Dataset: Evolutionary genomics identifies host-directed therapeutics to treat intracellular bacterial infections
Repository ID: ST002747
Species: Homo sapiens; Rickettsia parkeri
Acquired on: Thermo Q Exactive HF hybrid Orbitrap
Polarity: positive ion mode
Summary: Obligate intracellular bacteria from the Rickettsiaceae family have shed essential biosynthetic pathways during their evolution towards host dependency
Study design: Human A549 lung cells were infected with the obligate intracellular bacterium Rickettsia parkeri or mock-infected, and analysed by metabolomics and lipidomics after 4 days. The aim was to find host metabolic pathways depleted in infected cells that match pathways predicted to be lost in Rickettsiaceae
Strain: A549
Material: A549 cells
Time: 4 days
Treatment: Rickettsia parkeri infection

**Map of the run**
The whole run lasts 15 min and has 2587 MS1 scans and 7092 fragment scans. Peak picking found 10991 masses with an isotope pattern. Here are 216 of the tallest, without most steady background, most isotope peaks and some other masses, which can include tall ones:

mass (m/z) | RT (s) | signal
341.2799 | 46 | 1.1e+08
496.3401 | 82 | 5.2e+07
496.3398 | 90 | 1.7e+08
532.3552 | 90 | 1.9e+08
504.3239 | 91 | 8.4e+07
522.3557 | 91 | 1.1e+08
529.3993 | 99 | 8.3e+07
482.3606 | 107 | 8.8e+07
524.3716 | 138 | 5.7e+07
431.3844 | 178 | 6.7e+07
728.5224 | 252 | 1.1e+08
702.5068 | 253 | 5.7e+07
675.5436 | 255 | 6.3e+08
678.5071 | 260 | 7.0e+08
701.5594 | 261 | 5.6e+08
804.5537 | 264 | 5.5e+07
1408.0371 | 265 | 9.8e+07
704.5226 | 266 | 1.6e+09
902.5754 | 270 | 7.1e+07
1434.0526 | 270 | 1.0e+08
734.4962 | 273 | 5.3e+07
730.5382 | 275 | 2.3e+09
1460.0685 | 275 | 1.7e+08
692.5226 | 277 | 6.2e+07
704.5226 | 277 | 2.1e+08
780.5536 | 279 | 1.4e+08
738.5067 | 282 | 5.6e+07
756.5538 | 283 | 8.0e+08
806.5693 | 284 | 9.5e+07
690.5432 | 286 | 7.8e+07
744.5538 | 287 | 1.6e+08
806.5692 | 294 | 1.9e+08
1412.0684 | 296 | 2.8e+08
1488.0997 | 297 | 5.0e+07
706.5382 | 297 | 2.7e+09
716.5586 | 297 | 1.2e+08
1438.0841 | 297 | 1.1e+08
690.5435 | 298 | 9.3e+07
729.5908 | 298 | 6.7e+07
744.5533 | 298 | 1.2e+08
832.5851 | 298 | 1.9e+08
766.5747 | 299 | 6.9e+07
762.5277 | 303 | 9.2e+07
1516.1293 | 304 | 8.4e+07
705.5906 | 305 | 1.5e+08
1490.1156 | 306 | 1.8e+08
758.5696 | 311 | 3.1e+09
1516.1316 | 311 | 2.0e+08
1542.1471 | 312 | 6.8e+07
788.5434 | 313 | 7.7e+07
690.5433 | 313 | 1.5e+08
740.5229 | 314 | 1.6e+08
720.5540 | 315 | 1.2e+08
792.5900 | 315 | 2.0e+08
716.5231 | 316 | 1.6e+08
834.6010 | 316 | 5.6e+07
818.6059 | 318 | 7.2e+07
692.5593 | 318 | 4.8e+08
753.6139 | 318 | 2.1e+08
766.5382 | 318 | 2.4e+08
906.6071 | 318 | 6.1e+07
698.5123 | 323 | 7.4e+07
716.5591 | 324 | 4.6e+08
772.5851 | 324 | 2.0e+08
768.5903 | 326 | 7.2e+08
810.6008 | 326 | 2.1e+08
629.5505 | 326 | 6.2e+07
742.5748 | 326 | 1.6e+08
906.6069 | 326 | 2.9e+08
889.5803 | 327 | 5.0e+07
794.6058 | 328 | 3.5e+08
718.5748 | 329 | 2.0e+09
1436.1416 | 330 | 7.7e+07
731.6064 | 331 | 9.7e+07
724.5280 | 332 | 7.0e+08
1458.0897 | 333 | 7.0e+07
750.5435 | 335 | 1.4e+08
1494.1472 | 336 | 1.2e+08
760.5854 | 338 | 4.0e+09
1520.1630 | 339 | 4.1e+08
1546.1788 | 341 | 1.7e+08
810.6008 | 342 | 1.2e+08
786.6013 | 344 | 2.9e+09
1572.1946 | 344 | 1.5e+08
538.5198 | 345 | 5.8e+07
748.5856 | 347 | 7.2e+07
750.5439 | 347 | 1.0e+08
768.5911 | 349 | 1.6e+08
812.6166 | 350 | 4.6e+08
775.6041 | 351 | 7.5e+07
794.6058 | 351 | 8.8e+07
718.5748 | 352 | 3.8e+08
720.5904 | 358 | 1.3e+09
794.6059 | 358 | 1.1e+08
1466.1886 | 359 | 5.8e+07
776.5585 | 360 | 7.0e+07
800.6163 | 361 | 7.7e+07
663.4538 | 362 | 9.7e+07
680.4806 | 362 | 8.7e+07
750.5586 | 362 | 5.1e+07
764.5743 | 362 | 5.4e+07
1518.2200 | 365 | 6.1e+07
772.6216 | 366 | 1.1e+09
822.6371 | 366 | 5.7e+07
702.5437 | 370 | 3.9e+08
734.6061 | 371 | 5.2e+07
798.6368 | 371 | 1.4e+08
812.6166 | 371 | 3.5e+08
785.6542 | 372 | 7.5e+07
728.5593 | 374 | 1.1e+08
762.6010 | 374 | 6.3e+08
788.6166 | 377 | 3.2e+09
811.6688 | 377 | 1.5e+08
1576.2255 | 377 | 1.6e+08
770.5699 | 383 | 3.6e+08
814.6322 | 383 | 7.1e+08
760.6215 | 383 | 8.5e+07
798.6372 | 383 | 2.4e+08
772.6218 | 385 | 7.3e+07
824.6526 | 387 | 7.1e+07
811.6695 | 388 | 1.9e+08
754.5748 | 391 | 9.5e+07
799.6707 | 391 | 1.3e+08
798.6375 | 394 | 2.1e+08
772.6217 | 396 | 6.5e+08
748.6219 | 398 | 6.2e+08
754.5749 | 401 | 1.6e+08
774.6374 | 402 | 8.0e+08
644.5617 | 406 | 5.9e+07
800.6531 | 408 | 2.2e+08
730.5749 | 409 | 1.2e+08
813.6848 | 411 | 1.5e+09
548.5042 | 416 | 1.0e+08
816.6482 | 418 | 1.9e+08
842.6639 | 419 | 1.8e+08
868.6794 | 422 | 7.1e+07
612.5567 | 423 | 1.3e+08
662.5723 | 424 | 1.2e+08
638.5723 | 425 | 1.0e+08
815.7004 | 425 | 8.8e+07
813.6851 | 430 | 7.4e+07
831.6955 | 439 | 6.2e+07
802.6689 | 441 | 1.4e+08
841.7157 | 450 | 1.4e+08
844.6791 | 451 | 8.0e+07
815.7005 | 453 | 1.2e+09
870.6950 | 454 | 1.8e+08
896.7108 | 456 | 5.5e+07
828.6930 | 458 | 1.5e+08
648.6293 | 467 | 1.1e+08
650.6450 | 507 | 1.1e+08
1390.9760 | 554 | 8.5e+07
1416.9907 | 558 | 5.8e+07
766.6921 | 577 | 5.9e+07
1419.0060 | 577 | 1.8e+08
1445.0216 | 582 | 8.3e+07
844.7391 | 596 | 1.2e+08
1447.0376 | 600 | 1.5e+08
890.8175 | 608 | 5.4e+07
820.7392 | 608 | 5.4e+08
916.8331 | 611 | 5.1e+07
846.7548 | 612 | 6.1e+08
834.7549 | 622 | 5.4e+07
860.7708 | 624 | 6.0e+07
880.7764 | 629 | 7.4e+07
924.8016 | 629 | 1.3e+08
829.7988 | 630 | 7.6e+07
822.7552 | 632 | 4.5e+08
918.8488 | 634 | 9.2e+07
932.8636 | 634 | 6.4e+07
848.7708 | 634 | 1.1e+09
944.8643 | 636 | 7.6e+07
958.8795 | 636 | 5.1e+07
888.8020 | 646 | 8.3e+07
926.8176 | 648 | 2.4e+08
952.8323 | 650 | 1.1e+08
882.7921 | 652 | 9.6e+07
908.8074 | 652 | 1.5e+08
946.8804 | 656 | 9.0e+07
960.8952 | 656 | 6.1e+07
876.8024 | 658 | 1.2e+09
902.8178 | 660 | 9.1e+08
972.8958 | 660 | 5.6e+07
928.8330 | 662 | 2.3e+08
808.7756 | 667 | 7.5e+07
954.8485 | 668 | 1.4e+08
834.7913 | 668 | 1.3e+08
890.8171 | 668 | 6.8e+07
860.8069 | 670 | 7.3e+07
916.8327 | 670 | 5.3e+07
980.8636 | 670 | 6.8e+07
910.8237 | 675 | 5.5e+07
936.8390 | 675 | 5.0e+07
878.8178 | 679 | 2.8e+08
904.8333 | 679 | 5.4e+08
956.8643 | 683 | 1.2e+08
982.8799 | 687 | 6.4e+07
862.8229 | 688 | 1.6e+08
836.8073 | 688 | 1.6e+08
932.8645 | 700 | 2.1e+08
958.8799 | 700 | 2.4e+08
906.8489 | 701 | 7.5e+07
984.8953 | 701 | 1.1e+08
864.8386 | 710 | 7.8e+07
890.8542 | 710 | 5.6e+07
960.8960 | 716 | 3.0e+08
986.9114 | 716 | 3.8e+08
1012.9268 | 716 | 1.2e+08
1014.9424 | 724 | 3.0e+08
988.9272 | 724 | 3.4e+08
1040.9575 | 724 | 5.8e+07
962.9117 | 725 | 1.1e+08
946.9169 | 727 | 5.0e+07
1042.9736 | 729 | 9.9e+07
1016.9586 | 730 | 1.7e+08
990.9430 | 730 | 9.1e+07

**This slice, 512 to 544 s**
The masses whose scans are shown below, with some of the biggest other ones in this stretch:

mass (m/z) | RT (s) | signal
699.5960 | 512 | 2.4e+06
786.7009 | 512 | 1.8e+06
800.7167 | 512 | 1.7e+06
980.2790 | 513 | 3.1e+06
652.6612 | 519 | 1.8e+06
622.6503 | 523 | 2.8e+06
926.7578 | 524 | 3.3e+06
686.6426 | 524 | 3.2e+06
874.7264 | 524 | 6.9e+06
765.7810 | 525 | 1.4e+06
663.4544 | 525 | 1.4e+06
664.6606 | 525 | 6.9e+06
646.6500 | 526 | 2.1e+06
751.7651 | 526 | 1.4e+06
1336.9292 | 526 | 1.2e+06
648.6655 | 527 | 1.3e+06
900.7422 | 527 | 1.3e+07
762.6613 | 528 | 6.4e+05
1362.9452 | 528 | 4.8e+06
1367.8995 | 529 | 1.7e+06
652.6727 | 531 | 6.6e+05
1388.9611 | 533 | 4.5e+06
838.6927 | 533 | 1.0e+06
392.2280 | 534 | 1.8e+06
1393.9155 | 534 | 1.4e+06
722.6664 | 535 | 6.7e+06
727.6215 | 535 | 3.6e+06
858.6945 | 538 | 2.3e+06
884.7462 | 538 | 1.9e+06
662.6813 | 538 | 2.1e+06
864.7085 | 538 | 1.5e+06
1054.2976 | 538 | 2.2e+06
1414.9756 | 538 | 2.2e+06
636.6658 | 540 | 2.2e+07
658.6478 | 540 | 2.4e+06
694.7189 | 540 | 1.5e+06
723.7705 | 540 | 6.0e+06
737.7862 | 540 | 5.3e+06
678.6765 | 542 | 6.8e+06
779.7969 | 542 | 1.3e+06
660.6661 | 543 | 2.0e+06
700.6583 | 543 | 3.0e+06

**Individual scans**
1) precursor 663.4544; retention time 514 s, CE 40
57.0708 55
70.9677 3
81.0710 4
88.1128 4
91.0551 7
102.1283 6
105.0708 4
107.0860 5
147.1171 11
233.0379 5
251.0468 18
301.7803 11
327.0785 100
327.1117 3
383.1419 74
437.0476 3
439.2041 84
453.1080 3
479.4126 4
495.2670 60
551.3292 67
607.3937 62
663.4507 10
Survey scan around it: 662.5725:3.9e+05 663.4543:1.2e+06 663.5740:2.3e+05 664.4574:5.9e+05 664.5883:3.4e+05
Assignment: By mass alone: 102.1283 C6H16N+, 91.0551 C7H7+. No formula scored well. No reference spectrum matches.

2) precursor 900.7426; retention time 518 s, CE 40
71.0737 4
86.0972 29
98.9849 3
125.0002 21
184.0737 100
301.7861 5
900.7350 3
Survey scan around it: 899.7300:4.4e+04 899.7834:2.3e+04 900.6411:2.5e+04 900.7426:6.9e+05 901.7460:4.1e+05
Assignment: Level 3: PC 44:1 | C52H102NO8P | [M+H]+.
Peaks: 86.0972: C5H12N+; 125.0002: C2H6O4P+; 184.0737: C5H15NO4P+

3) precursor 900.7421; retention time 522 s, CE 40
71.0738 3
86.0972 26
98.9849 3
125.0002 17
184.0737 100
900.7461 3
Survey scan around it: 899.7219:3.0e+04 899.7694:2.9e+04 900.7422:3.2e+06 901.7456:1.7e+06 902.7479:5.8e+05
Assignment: Fragments are those of a phosphatidylcholine. Mass fits PC 44:1, C52H102NO8P, as [M+H]+.
Peaks: 86.0972: C5H12N+; 125.0002: C2H6O4P+; 184.0737: C5H15NO4P+; 900.7461: C52H103NO8P+ precursor

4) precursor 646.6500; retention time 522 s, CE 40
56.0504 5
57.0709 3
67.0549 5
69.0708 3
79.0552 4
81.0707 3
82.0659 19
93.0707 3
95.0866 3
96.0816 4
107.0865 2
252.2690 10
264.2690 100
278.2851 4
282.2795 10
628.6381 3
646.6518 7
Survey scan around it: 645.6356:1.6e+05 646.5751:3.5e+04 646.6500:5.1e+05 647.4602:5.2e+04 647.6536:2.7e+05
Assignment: ceramide; Cer 18:1;O2/25:0; C43H85NO3; [M+H-H2O]+. Double-bond positions are not determined.
Peaks: 56.0504: C3H6N+; 67.0549: C5H7+; 82.0659: C5H8N+; 646.6518: C43H84NO2+ precursor

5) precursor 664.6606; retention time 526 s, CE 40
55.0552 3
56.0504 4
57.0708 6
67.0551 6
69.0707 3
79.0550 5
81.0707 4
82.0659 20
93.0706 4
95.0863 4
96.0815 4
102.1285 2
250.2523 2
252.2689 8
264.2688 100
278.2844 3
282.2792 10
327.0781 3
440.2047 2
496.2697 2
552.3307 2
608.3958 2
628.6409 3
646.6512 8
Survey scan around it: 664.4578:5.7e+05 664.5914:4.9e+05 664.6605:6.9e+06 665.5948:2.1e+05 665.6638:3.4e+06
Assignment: Elutes with scan 4, and the two masses fit one molecule, C43H85NO3, as [M+H-H2O]+ there and [M+H]+ here. Level 3: Cer 18:1;O2/25:0 | C43H85NO3 | [M+H]+.
Peaks: 56.0504: C3H6N+; 57.0708: C4H9+; 67.0551: C5H7+; 79.0550: C6H7+; 82.0659: C5H8N+; 96.0815: C6H10N+

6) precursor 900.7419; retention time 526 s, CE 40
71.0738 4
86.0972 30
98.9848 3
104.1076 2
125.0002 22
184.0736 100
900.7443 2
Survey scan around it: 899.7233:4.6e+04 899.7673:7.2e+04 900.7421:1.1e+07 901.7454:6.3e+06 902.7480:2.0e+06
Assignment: Fragments are those of a phosphatidylcholine. Mass fits PC 44:1, C52H102NO8P, as [M+H]+.
Peaks: 86.0972: C5H12N+; 125.0002: C2H6O4P+; 184.0736: C5H15NO4P+; 900.7443: C52H103NO8P+ precursor

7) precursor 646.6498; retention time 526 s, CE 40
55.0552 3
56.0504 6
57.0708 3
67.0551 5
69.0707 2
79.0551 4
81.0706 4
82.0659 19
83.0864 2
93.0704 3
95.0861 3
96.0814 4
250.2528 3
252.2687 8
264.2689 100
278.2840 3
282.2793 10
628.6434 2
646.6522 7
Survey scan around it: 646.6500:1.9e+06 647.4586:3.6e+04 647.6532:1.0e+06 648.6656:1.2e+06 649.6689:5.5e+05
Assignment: Lipid: Cer 18:1;O2/25:0 (C43H85NO3, [M+H-H2O]+). Double-bond positions are not determined.
Peaks: 56.0504: C3H6N+; 67.0551: C5H7+; 82.0659: C5H8N+; 646.6522: C43H84NO2+ precursor

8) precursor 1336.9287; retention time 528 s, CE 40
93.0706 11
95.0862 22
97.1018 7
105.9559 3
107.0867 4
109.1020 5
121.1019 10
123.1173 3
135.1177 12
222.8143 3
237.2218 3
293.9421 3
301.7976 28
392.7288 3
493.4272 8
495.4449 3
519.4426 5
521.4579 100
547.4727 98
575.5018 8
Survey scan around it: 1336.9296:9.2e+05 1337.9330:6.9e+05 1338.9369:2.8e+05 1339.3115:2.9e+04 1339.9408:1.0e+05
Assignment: By mass alone: 135.1177 C10H15+, 121.1019 C9H13+, 109.1020 C8H13+, 97.1018 C7H13+, 95.0862 C7H11+, 93.0706 C7H9+. No formula scored well. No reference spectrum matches.

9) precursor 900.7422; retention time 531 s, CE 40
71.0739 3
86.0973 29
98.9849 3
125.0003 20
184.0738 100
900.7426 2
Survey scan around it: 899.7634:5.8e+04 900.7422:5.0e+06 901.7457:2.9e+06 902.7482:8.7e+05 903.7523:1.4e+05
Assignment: Fragments are those of a phosphatidylcholine. Mass fits PC 44:1, C52H102NO8P, as [M+H]+.
Peaks: 86.0973: C5H12N+; 125.0003: C2H6O4P+; 184.0738: C5H15NO4P+; 900.7426: C52H103NO8P+ precursor

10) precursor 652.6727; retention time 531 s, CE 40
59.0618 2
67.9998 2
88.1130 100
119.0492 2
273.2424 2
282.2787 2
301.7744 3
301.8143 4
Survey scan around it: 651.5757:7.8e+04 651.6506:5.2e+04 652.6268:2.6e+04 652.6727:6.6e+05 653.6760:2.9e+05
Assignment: By mass alone: 88.1130 C5H14N+. Formula candidates: C41H86N3O2+ 0.32. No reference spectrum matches.

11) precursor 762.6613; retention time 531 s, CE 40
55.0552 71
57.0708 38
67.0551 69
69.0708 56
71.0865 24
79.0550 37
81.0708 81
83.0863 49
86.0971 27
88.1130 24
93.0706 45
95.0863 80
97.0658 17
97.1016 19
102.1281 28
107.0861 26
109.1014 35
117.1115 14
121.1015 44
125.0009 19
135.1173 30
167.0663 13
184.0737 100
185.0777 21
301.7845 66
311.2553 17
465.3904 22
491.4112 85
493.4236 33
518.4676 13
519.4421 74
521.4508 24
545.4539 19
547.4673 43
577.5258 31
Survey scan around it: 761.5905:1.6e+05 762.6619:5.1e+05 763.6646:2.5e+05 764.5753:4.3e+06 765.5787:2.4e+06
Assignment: Level 4: C47H88NO6+.
Peaks: 55.0552: C4H7+; 57.0708: C4H9+; 67.0551: C5H7+; 69.0708: C5H9+; 71.0865: C5H11+; 79.0550: C6H7+; 81.0708: C6H9+; 83.0863: C6H11+; 86.0971: C5H12N+; 88.1130: C5H14N+; 93.0706: C7H9+; 95.0863: C7H11+; 97.0658: C6H9O+; 97.1016: C7H13+; 102.1281: C6H16N+; 107.0861: C8H11+; 109.1014: C8H13+; 121.1015: C9H13+; 135.1173: C10H15+; 491.4112: C31H55O4+

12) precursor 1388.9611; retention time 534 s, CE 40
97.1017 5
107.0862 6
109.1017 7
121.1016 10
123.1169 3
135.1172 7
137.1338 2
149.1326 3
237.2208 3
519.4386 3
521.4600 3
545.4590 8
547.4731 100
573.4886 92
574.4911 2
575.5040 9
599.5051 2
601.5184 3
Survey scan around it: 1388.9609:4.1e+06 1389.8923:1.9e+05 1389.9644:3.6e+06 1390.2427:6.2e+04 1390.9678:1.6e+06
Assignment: Ion formula probably C75H140NO17P2+. Another ion of the same compound would help confirm this. Some main peaks are unassigned, so the spectrum may be mixed.

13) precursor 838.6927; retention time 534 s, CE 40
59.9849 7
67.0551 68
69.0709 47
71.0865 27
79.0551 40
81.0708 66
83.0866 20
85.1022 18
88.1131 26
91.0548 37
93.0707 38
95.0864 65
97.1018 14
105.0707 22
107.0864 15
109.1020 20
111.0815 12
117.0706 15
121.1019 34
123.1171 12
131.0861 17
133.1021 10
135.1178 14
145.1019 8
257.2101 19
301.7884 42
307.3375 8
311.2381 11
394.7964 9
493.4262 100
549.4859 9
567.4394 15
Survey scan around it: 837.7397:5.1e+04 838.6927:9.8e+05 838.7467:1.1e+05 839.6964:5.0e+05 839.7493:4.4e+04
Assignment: The ion is C53H92NO6+. Estimated probability 0.98. Class: Glycerolipids.
Peaks: 67.0551: C5H7+; 69.0709: C5H9+; 71.0865: C5H11+; 79.0551: C6H7+; 81.0708: C6H9+; 83.0866: C6H11+; 85.1022: C6H13+; 91.0548: C7H7+; 93.0707: C7H9+; 95.0864: C7H11+; 97.1018: C7H13+; 105.0707: C8H9+; 107.0864: C8H11+; 109.1020: C8H13+; 111.0815: C7H11O+; 117.0706: C9H9+; 121.1019: C9H13+; 123.1171: C9H15+; 131.0861: C10H11+; 133.1021: C10H13+; 135.1178: C10H15+; 145.1019: C11H13+; 307.3375: C22H43+; 311.2381: C22H31O+

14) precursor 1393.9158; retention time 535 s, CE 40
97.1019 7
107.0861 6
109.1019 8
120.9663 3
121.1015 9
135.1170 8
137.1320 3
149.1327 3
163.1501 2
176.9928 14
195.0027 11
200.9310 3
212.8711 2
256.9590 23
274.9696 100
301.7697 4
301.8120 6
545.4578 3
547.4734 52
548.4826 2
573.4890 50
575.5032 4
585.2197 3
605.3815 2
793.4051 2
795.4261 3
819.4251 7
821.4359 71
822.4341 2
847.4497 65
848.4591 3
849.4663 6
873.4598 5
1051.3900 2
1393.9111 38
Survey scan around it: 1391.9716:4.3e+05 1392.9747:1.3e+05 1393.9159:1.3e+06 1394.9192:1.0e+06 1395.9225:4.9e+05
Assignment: Tentatively the lipid CL 66:5 (C75H136O17P2, [M+Na]+). Some main peaks are unassigned, so the spectrum may be mixed.

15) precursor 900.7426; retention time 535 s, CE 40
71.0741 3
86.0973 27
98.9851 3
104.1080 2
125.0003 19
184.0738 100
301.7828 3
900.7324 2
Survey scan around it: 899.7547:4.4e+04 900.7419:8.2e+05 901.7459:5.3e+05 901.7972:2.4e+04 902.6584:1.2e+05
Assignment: Fragments are those of a phosphatidylcholine. Mass fits PC 44:1, C52H102NO8P, as [M+H]+.
Peaks: 86.0973: C5H12N+; 125.0003: C2H6O4P+; 184.0738: C5H15NO4P+

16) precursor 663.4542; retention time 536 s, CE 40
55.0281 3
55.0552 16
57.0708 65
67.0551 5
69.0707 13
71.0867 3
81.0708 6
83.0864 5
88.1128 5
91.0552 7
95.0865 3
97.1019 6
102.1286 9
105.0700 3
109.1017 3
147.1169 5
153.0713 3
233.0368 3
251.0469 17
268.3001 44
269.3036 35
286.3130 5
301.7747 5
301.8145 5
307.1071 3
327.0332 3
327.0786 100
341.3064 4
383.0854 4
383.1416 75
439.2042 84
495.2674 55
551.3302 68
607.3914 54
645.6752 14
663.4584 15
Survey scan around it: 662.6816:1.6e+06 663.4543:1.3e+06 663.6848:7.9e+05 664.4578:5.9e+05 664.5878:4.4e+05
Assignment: By mass alone: 102.1286 C6H16N+, 97.1019 C7H13+, 91.0552 C7H7+, 88.1128 C5H14N+, 83.0864 C6H11+, 81.0708 C6H9+, 69.0707 C5H9+, 57.0708 C4H9+, 55.0552 C4H7+. No formula scored well. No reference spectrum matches.

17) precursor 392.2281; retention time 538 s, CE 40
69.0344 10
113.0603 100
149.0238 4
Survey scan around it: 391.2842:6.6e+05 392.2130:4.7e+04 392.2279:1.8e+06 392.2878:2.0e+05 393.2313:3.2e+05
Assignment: Ion C18H34NO8+, likely [M+NH4]+ of C18H30O8; structure open. Estimated probability 0.98.
Peaks: 69.0344: C4H5O+; 113.0603: C6H9O2+; 149.0238: C8H5O3+
Candidates for C18H30O8 [M+NH4]+, with the chance of each: C=C(C)C(=O)OCCOCCOCCOCCOCCOC(=O)C(=C)C, p=0.53; none of these, p=0.47

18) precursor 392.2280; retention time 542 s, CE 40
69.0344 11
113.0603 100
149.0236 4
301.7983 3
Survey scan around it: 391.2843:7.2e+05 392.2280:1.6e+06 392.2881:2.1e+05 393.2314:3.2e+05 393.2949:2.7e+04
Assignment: Ion C18H34NO8+, likely [M+NH4]+ of C18H30O8; structure open. Estimated probability 0.98.
Peaks: 69.0344: C4H5O+; 113.0603: C6H9O2+
Candidates for C18H30O8 [M+NH4]+, with the chance of each: C=C(C)C(=O)OCCOCCOCCOCCOCCOC(=O)C(=C)C, p=0.53; none of these, p=0.47

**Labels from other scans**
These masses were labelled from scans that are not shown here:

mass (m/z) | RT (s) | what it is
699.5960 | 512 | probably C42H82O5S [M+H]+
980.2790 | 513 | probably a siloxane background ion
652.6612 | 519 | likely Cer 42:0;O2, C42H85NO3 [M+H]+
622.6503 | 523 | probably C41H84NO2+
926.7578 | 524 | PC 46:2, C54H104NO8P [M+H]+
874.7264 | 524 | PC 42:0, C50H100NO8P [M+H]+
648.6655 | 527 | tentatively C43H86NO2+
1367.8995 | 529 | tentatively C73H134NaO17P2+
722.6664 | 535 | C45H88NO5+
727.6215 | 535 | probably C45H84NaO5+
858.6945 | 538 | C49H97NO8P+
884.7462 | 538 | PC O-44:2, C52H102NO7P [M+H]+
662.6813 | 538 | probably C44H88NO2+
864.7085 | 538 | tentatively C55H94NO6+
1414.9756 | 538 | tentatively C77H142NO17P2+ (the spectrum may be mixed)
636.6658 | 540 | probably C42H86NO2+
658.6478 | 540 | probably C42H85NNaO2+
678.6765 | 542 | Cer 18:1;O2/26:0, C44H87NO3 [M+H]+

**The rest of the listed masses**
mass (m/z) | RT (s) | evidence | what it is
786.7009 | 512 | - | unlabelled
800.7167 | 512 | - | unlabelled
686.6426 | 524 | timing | probably [M+Na]+ of the molecule that gives 664.6606 (Cer 18:1;O2/25:0)
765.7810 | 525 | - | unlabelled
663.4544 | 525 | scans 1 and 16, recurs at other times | unlabelled (perhaps background, or a peak's tail)
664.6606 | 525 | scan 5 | Cer 18:1;O2/25:0, C43H85NO3 [M+H]+
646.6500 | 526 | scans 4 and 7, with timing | probably [M+H-H2O]+ of the molecule that gives 664.6606 (Cer 18:1;O2/25:0)
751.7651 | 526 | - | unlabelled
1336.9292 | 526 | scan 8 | unlabelled
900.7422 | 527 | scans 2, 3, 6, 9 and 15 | PC 44:1, C52H102NO8P [M+H]+
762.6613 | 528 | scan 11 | C47H88NO6+
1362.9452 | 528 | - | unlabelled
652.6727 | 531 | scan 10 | unlabelled
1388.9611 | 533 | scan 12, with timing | probably [M+NH4]+ of the molecule that gives 1393.9155 (tentatively CL 66:5)
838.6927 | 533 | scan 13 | C53H92NO6+
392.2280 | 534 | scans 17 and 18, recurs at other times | probably C18H30O8 [M+NH4]+ (perhaps background, or a peak's tail)
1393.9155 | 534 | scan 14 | tentatively CL 66:5, C75H136O17P2 [M+Na]+ (the spectrum may be mixed)
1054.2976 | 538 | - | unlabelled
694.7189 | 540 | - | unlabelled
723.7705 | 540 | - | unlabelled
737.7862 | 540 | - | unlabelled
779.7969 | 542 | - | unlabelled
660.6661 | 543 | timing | probably [M+H-H2O]+ of the molecule that gives 678.6765 (Cer 18:1;O2/26:0)
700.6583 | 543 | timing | probably [M+Na]+ of the molecule that gives 678.6765 (Cer 18:1;O2/26:0)

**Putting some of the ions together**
- At 525 s, 3 masses probably come from one molecule, Cer 18:1;O2/25:0 (C43H85NO3): 664.6606 [M+H]+, 686.6426 [M+Na]+ and 646.6500 [M+H-H2O]+.
- At 534 s, 2 masses probably come from one molecule, tentatively CL 66:5 (C75H136O17P2): 1393.9155 [M+Na]+ and 1388.9611 [M+NH4]+.
- At 542 s, 3 masses probably come from one molecule, Cer 18:1;O2/26:0 (C44H87NO3): 678.6765 [M+H]+, 700.6583 [M+Na]+ and 660.6661 [M+H-H2O]+.